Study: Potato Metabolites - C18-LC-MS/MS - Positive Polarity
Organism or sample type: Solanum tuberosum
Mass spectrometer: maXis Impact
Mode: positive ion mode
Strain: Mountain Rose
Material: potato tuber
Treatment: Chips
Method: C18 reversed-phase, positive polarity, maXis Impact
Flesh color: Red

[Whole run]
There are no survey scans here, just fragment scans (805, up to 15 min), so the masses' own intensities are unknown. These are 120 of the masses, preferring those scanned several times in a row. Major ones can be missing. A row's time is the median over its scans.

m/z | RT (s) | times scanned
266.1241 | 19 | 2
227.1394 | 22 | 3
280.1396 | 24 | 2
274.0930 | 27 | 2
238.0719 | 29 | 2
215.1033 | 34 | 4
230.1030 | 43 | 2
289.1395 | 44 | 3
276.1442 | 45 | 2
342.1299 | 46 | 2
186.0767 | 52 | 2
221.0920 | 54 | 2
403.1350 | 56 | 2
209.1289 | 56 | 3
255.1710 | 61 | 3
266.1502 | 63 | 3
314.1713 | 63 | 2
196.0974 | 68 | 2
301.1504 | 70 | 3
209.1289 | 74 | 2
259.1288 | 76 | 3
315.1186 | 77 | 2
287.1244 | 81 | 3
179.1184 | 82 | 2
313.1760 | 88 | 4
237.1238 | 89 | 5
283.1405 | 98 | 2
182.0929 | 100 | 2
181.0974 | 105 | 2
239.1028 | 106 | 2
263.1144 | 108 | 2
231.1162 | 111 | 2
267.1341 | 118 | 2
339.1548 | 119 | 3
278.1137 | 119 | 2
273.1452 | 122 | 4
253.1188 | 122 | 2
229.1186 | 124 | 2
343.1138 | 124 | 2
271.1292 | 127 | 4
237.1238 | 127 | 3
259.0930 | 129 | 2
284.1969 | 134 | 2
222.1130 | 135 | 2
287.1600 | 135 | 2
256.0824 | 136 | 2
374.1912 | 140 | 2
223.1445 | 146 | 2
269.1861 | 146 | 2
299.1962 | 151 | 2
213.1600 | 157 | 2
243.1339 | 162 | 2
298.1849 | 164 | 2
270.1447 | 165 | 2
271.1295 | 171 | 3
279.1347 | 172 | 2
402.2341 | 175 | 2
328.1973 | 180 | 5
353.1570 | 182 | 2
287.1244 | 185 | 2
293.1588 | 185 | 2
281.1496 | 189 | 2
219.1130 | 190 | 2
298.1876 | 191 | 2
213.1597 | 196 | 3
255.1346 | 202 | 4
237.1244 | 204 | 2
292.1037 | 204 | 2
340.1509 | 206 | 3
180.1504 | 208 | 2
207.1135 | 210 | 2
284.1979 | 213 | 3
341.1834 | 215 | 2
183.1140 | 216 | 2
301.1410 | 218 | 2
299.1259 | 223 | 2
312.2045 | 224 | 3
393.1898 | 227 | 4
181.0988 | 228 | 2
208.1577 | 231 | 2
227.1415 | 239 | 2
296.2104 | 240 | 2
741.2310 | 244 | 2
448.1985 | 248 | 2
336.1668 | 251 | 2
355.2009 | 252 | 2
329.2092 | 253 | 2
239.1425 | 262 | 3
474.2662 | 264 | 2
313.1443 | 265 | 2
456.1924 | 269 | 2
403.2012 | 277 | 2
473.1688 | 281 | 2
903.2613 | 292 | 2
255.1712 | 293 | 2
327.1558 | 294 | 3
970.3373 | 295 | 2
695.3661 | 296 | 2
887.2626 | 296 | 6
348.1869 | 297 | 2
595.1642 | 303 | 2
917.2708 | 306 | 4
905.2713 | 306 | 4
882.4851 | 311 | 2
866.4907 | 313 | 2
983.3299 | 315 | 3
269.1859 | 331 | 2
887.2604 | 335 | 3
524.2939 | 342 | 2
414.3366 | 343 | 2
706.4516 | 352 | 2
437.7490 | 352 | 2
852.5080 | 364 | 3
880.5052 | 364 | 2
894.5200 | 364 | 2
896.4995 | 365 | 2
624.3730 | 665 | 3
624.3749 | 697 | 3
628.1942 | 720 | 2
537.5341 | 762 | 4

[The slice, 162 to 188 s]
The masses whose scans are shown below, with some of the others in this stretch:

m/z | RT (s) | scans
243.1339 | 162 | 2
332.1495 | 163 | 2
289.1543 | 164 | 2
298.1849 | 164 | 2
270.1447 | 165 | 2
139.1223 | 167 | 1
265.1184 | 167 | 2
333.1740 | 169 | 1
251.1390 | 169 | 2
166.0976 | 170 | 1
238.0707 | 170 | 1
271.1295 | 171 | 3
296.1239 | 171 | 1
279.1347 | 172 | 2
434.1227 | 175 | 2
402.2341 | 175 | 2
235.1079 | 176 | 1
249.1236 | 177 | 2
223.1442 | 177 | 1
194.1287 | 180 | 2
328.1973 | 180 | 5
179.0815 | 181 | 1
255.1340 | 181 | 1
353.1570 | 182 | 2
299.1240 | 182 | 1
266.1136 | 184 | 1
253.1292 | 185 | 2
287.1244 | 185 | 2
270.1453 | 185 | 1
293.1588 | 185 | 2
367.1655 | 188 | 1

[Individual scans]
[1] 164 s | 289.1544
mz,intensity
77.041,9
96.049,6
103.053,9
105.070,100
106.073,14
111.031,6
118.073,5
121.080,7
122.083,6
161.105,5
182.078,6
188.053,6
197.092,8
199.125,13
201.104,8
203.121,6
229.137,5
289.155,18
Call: C16H21N2O3+; most likely C16H20N2O3 as [M+H]+. No structure assigned.
Annotated peaks:
  103.053: C8H7+
  105.070: C8H9+
  197.092: C9H13N2O3+ (loss of C7H8)
  289.155: C16H21N2O3+ (precursor)

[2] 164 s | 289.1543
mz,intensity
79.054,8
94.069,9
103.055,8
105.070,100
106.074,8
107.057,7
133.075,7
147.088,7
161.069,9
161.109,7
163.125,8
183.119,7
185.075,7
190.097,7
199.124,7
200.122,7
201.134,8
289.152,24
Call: C16H21N2O3+; most likely C16H20N2O3 as [M+H]+. No structure assigned.
Annotated peaks:
  79.054: C6H7+
  103.055: C8H7+
  105.070: C8H9+
  133.075: C8H9N2+
  199.124: C13H15N2+ (loss of C3H6O3)
  289.152: C16H21N2O3+ (precursor)

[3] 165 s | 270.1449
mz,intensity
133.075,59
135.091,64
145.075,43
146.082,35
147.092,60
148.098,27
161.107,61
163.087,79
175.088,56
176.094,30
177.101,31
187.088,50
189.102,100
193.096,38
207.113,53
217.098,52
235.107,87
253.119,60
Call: Ion formula C12H20N3O4+; adduct and structure open.
Annotated peaks:
  145.075: C9H9N2+
  146.082: C6H12NO3+
  161.107: C10H13N2+
  163.087: C9H11N2O+
  175.088: C10H11N2O+
  176.094: C10H12N2O+•
  177.101: C10H13N2O+ (loss of C2H7NO3)
  187.088: C11H11N2O+
  189.102: C11H13N2O+
  193.096: C10H13N2O2+ (loss of C2H7NO2)
  207.113: C11H15N2O2+ (loss of CH5NO2)
  217.098: C12H13N2O2+ (loss of 2 H2O + NH3)
  235.107: C12H15N2O3+ (loss of H2O + NH3)
  253.119: C12H17N2O4+ (loss of NH3)

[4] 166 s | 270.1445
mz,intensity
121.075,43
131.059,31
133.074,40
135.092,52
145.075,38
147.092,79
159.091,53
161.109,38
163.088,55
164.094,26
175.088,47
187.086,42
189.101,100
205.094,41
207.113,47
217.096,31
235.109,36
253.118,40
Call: Ion formula C12H20N3O4+; adduct and structure open.
Annotated peaks:
  121.075: C7H9N2+
  145.075: C9H9N2+
  159.091: C10H11N2+
  163.088: C9H11N2O+
  164.094: C9H12N2O+•
  175.088: C10H11N2O+
  187.086: C11H11N2O+
  189.101: C11H13N2O+
  207.113: C11H15N2O2+ (loss of CH5NO2)
  217.096: C12H13N2O2+ (loss of 2 H2O + NH3)
  235.109: C12H15N2O3+ (loss of H2O + NH3)
  253.118: C12H17N2O4+ (loss of NH3)

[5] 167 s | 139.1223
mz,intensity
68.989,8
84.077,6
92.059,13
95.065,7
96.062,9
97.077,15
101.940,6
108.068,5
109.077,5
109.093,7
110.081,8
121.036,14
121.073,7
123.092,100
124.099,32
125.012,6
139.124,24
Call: Best ion formula, uncertain: C8H15N2+. This spectrum alone may not be enough to confirm it.
Annotated peaks:
  97.077: C5H9N2+ (loss of C3H6)
  109.077: C6H9N2+ (loss of C2H6)
  123.092: C7H11N2+ (loss of CH4)
  139.124: C8H15N2+ (precursor)

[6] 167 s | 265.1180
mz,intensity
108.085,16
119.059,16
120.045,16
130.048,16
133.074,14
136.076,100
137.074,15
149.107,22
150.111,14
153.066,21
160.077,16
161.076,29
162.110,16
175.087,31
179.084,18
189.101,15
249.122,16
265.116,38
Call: C13H17N2O4+; most likely C13H16N2O4 as [M+H]+. No structure assigned.
Annotated peaks:
  119.059: C7H7N2+
  120.045: C7H6NO+
  136.076: C8H10NO+
  149.107: C9H13N2+
  153.066: C7H9N2O2+
  175.087: C10H11N2O+ (loss of C3H6O3)
  189.101: C11H13N2O+ (loss of C2H4O3)
  265.116: C13H17N2O4+ (precursor)

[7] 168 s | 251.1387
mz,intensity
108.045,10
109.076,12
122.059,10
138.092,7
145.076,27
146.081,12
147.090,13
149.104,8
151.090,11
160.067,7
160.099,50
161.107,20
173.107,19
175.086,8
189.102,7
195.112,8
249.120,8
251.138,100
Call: C13H19N2O3+; most likely C13H18N2O3 as [M+H]+. No structure assigned.
Annotated peaks:
  108.045: C6H6NO+
  109.076: C6H9N2+
  122.059: C7H8NO+
  138.092: C8H12NO+
  145.076: C9H9N2+
  160.099: C10H12N2+•
  161.107: C10H13N2+ (loss of C3H6O3)
  173.107: C11H13N2+ (loss of C2H6O3)
  175.086: C10H11N2O+ (loss of C3H8O2)
  189.102: C11H13N2O+ (loss of C2H6O2)
  195.112: C10H15N2O2+ (loss of C3H4O)
  251.138: C13H19N2O3+ (precursor)

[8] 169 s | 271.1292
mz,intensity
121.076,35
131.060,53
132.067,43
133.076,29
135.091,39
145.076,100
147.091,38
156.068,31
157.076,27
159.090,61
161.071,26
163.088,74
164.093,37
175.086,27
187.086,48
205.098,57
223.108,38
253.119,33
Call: Tentatively OCC(O)C=Cc1cnc(CC(O)C(O)CO)cn1 or a related isomer (C12H18N2O5, [M+H]+).
Chance of each structure for C12H18N2O5 [M+H]+:
  OCC(O)C=Cc1cnc(CC(O)C(O)CO)cn1: 17%
  other: 83%
Annotated peaks:
  121.076: C7H9N2+
  131.060: C8H7N2+
  132.067: C5H10NO3+
  133.076: C8H9N2+
  145.076: C9H9N2+
  156.068: C10H8N2+•
  157.076: C10H9N2+
  161.071: C9H9N2O+
  163.088: C9H11N2O+
  164.093: C6H14NO4+
  175.086: C10H11N2O+
  187.086: C11H11N2O+
  205.098: C11H13N2O2+
  223.108: C11H15N2O3+ (loss of CH4O2)
  253.119: C12H17N2O4+ (loss of H2O)

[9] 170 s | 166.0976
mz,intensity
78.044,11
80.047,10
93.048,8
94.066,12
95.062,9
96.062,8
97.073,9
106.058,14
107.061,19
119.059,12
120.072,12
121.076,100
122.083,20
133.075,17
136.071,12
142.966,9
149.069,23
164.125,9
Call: C8H12N3O+; most likely C8H11N3O as [M+H]+. No structure assigned.
Annotated peaks:
  94.066: C6H8N+ (loss of C2H4N2O)
  107.061: C6H7N2+ (loss of C2H5NO)
  119.059: C7H7N2+ (loss of CH5NO)
  121.076: C7H9N2+ (loss of CH3NO)
  122.083: C7H10N2+•

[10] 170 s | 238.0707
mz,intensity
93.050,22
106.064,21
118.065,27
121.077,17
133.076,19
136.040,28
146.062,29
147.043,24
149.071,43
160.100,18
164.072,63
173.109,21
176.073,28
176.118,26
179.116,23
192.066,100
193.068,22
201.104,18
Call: Ion formula C11H12NO5+; adduct and structure open. Some main peaks are unassigned, so the spectrum may be mixed.

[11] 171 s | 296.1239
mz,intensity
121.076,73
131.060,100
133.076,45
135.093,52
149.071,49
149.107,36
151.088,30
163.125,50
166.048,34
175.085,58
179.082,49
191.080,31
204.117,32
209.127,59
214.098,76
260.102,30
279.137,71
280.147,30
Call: Best ion formula, uncertain: C13H18N3O5+.
Annotated peaks:
  121.076: C7H9N2+
  131.060: C8H7N2+
  133.076: C8H9N2+
  149.071: C8H9N2O+
  149.107: C9H13N2+
  179.082: C9H11N2O2+
  191.080: C10H11N2O2+
  209.127: C11H17N2O2+ (loss of C2HNO3)
  214.098: C12H12N3O+
  260.102: C13H14N3O3+ (loss of 2 H2O)

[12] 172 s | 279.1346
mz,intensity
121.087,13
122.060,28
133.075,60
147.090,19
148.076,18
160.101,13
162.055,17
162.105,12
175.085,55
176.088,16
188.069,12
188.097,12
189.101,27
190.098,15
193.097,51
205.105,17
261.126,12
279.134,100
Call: Formula candidates: C14H19N2O4+, score 0.50. If right, neutral C14H18N2O4, [M+H]+. Under C14H19N2O4+: fragment formulas: 193.097 C10H13N2O2+, 189.101 C11H13N2O+, 188.069 C11H10NO2+, 175.085 C10H11N2O+, 162.055 C9H8NO2+, 148.076 C9H10NO+, 133.075 C8H9N2+, 122.060 C7H8NO+, 121.087 C5H13O3+. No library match.

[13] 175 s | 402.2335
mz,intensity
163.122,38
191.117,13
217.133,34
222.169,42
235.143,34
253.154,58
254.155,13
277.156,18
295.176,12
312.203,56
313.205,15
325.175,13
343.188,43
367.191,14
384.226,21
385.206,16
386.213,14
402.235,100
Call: C17H32N5O6+; most likely C17H31N5O6 as [M+H]+. No structure assigned.
Annotated peaks:
  163.122: C10H15N2+
  191.117: C11H15N2O+
  217.133: C13H17N2O+
  222.169: C10H24NO4+
  253.154: C13H21N2O3+
  277.156: C15H21N2O3+
  295.176: C14H23N4O3+
  312.203: C14H26N5O3+ (loss of C3H6O3)
  325.175: C16H25N2O5+ (loss of CH7N3O)
  343.188: C16H27N2O6+ (loss of CH5N3)
  384.226: C17H30N5O5+ (loss of H2O)
  385.206: C17H29N4O6+ (loss of NH3)
  386.213: C17H30N4O6+•
  402.235: C17H32N5O6+ (precursor)

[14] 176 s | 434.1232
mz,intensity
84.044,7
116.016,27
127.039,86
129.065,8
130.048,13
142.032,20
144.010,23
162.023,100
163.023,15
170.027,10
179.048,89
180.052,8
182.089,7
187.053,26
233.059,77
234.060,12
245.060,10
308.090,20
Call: C16H24N3O9S+; most likely C16H23N3O9S as [M+H]+. No structure assigned. Class: Carboxylic acids and derivatives.
Annotated peaks:
  84.044: C4H6NO+
  116.016: C4H6NOS+
  127.039: C6H7O3+
  129.065: C5H9N2O2+
  142.032: C6H8NOS+
  144.010: C5H6NO2S+
  162.023: C5H8NO3S+
  170.027: C7H8NO2S+
  308.090: C10H18N3O6S+

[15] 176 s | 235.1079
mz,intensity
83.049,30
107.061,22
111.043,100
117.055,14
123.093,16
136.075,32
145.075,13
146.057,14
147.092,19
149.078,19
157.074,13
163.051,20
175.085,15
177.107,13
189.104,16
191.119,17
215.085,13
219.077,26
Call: Tentatively COc1ncccc1NCc1ccc(CO)o1 (C12H14N2O3, [M+H]+).
Chance of each structure for C12H14N2O3 [M+H]+:
  COc1ncccc1NCc1ccc(CO)o1: 64%
  other: 36%
Annotated peaks:
  83.049: C5H7O+
  107.061: C6H7N2+
  111.043: C6H7O2+
  117.055: C5H9O3+
  136.075: C8H10NO+ (loss of C4H5NO2)
  145.075: C9H9N2+ (loss of C3H6O3)
  163.051: C8H7N2O2+ (loss of C4H8O)
  191.119: C11H15N2O+ (loss of CO2)
  219.077: C11H11N2O3+ (loss of CH4)

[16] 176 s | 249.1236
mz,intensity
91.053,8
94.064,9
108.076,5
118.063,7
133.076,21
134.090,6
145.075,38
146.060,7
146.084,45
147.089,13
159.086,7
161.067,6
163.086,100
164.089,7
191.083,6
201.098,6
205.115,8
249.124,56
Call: C13H17N2O3+; most likely C13H16N2O3 as [M+H]+. No structure assigned.
Annotated peaks:
  94.064: C6H8N+
  133.076: C8H9N2+
  146.060: C9H8NO+
  146.084: C9H10N2+•
  163.086: C9H11N2O+ (loss of C4H6O2)
  191.083: C10H11N2O2+ (loss of C3H6O)
  249.124: C13H17N2O3+ (precursor)

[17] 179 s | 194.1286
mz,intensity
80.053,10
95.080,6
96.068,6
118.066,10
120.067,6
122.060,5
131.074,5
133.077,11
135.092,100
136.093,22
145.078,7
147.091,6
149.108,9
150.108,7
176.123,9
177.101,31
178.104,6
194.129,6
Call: C10H16N3O+; most likely C10H15N3O as [M+H]+. No structure assigned.
Chance of each structure for C10H15N3O [M+H]+:
  Sabcomeline, CON=C(C#N)C1CN2CCC1CC2: 23%
  6-(3-aminopropyl)-4-cyclopropyl-1H-pyrimidin-2-one, NCCCc1cc(C2CC2)nc(=O)[nH]1: 6%
  other: 71%
Annotated peaks:
  118.066: C8H8N+ (loss of C2H8N2O)
  122.060: C7H8NO+ (loss of C3H8N2)
  133.077: C8H9N2+ (loss of C2H7NO)
  149.108: C9H13N2+ (loss of CH3NO)
  177.101: C10H13N2O+ (loss of NH3)
  194.129: C10H16N3O+ (precursor)

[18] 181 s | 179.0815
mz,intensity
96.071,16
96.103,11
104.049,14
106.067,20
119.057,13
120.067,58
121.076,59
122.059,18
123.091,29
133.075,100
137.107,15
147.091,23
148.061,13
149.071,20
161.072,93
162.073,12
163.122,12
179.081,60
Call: Ion formula C9H11N2O2+; adduct and structure open.
Annotated peaks:
  104.049: C7H6N+ (loss of C2H5NO2)
  120.067: C7H8N2+•
  121.076: C7H9N2+ (loss of C2H2O2)
  122.059: C7H8NO+ (loss of C2H3NO)
  123.091: C7H11N2+ (loss of C2O2)
  133.075: C8H9N2+ (loss of CH2O2)
  149.071: C8H9N2O+ (loss of CH2O)
  161.072: C9H9N2O+ (loss of H2O)
  179.081: C9H11N2O2+ (precursor)

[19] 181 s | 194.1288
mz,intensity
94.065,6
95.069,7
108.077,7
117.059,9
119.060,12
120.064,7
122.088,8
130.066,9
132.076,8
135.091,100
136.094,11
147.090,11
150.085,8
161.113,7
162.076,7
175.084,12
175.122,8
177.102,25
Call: C10H16N3O+; most likely C10H15N3O as [M+H]+. No structure assigned.
Chance of each structure for C10H15N3O [M+H]+:
  Sabcomeline, CON=C(C#N)C1CN2CCC1CC2: 23%
  CC(=N)NCc1ccc(O)c(CN)c1 (in silico): 3%
  CC(=O)Nc1cc(N)c(C)c(N)c1C (in silico): 3%
  other: 71%
Annotated peaks:
  94.065: C6H8N+
  119.060: C7H7N2+ (loss of C3H9NO)
  130.066: C9H8N+
  177.102: C10H13N2O+ (loss of NH3)

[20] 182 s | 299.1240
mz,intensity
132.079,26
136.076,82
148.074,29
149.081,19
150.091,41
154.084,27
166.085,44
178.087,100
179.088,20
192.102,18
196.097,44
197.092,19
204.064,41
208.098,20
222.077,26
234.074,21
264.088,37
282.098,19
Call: Ion formula C13H19N2O6+; adduct and structure open.
Annotated peaks:
  136.076: C8H10NO+
  148.074: C9H10NO+
  149.081: C6H13O4+
  150.091: C9H12NO+
  178.087: C10H12NO2+
  192.102: C11H14NO2+
  196.097: C10H14NO3+
  197.092: C9H13N2O3+
  204.064: C11H10NO3+
  208.098: C11H14NO3+ (loss of C2H5NO3)
  222.077: C11H12NO4+ (loss of C2H7NO2)
  264.088: C13H14NO5+ (loss of H2O + NH3)
  282.098: C13H16NO6+ (loss of NH3)

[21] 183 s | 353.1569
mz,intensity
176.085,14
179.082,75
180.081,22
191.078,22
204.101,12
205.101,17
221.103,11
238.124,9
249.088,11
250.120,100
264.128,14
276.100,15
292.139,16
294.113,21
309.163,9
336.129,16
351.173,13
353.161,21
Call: Mass differences fit NH3 to 336.129. No confident formula. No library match.

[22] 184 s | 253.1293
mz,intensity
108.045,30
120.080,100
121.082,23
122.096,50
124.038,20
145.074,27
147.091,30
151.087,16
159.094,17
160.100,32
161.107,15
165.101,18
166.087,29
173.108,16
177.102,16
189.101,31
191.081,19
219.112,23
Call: Formula C11H16N4O3 ([M+H]+), rings plus double bonds: 6. No structure assigned.
Annotated peaks:
  108.045: C6H6NO+
  120.080: C8H10N+
  122.096: C8H12N+
  151.087: C8H11N2O+
  160.100: C10H12N2+•
  161.107: C10H13N2+ (loss of CH4N2O3)
  165.101: C9H13N2O+ (loss of C2H4N2O2)
  166.087: C9H12NO2+ (loss of C2H5N3O)
  177.102: C10H13N2O+ (loss of CH4N2O2)
  191.081: C10H11N2O2+ (loss of CH6N2O)

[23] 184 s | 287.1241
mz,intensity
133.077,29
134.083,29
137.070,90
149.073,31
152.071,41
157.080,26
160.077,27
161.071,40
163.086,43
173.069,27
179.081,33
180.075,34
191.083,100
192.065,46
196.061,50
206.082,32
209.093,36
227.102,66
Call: Best ion formula, uncertain: C12H19N2O6+.
Annotated peaks:
  133.077: C8H9N2+
  134.083: C8H10N2+•
  137.070: C7H9N2O+
  152.071: C8H10NO2+
  161.071: C9H9N2O+
  163.086: C9H11N2O+
  179.081: C9H11N2O2+
  191.083: C10H11N2O2+
  192.065: C10H10NO3+
  196.061: C9H10NO4+ (loss of C3H9NO2)
  206.082: C11H12NO3+
  209.093: C10H13N2O3+ (loss of C2H6O3)
  227.102: C10H15N2O4+ (loss of C2H4O2)

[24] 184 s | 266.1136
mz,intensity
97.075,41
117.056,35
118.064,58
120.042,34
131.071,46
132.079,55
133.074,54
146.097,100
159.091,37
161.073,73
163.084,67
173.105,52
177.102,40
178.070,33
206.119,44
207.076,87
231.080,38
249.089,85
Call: Best ion formula, uncertain: C12H16N3O4+.
Annotated peaks:
  97.075: C5H9N2+
  117.056: C8H7N+•
  131.071: C6H11O3+
  146.097: C10H12N+
  159.091: C10H11N2+
  177.102: C10H13N2O+ (loss of C2H3NO3)
  207.076: C10H11N2O3+ (loss of C2H5NO)

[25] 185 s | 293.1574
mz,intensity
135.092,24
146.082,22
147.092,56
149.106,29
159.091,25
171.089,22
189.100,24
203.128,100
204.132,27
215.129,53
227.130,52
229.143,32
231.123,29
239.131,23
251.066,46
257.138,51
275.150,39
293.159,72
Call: Low-mass fragments fit 146.082 C6H12NO3+. No confident formula. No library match.

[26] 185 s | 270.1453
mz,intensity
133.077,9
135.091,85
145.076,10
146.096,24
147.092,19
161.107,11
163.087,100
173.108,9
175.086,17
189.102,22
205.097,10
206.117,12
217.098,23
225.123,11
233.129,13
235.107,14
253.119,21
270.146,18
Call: C12H20N3O4+; most likely C12H19N3O4 as [M+H]+. No structure assigned.
Annotated peaks:
  133.077: C8H9N2+
  145.076: C9H9N2+
  146.096: C10H12N+
  161.107: C10H13N2+
  163.087: C9H11N2O+
  173.108: C11H13N2+
  175.086: C10H11N2O+
  189.102: C11H13N2O+
  205.097: C11H13N2O2+
  217.098: C12H13N2O2+ (loss of 2 H2O + NH3)
  225.123: C11H17N2O3+ (loss of CH3NO)
  235.107: C12H15N2O3+ (loss of H2O + NH3)
  253.119: C12H17N2O4+ (loss of NH3)
  270.146: C12H20N3O4+ (precursor)

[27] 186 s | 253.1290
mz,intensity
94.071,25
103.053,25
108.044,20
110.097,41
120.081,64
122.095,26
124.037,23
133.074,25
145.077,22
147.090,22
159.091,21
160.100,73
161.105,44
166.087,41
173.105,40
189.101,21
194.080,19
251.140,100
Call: Best ion formula, uncertain: C11H17N4O3+.
Annotated peaks:
  103.053: C8H7+
  108.044: C6H6NO+
  110.097: C7H12N+
  120.081: C8H10N+
  124.037: C4H4N4O+•
  145.077: C9H9N2+
  159.091: C10H11N2+ (loss of CH6N2O3)
  160.100: C10H12N2+•
  166.087: C9H12NO2+ (loss of C2H5N3O)
  194.080: C10H12NO3+ (loss of CH5N3)

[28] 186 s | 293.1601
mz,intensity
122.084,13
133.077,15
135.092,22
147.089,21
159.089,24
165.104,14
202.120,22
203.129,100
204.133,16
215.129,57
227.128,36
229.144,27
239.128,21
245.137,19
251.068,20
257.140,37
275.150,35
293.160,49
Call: C14H21N4O3+; most likely C14H20N4O3 as [M+H]+. No structure assigned.
Annotated peaks:
  122.084: C7H10N2+•
  133.077: C8H9N2+
  202.120: C11H14N4+•
  203.129: C11H15N4+ (loss of C3H6O3)
  215.129: C12H15N4+ (loss of C2H6O3)
  227.128: C13H15N4+
  229.144: C13H17N4+ (loss of CH2O2 + H2O)
  239.128: C14H15N4+ (loss of 3 H2O)
  257.140: C14H17N4O+ (loss of 2 H2O)
  275.150: C14H19N4O2+ (loss of H2O)
  293.160: C14H21N4O3+ (precursor)

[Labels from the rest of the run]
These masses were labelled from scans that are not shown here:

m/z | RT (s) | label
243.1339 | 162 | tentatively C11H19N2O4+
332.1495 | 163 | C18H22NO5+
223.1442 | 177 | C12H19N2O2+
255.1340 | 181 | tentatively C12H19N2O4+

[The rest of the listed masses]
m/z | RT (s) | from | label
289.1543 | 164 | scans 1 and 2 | probably C16H20N2O3 [M+H]+
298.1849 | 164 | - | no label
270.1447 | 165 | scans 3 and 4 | C12H20N3O4+
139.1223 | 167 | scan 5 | tentatively C8H15N2+
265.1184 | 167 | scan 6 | probably C13H16N2O4 [M+H]+
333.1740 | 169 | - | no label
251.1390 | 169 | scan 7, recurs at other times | probably C13H18N2O3 [M+H]+ (perhaps background, or a peak's tail)
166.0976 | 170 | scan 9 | probably C8H11N3O [M+H]+
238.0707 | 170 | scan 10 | probably C11H12NO5+ (the spectrum may be mixed)
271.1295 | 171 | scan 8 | tentatively OCC(O)C=Cc1cnc(CC(O)C(O)CO)cn1 or an isomer, C12H18N2O5 [M+H]+
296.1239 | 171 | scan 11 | tentatively C13H18N3O5+
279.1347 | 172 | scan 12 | no label
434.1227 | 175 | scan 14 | probably C16H23N3O9S [M+H]+
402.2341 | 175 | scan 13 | probably C17H31N5O6 [M+H]+
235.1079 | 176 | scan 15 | tentatively COc1ncccc1NCc1ccc(CO)o1, C12H14N2O3 [M+H]+
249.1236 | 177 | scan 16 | probably C13H16N2O3 [M+H]+
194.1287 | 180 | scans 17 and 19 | probably C10H15N3O [M+H]+
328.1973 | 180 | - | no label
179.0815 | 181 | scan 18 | C9H11N2O2+
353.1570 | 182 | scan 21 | no label
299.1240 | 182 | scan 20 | C13H19N2O6+
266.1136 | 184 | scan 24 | tentatively C12H16N3O4+
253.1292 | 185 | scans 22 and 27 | probably C11H16N4O3 [M+H]+
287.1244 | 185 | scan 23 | tentatively C12H19N2O6+
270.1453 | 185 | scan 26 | probably C12H19N3O4 [M+H]+
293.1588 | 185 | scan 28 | probably C14H20N4O3 [M+H]+
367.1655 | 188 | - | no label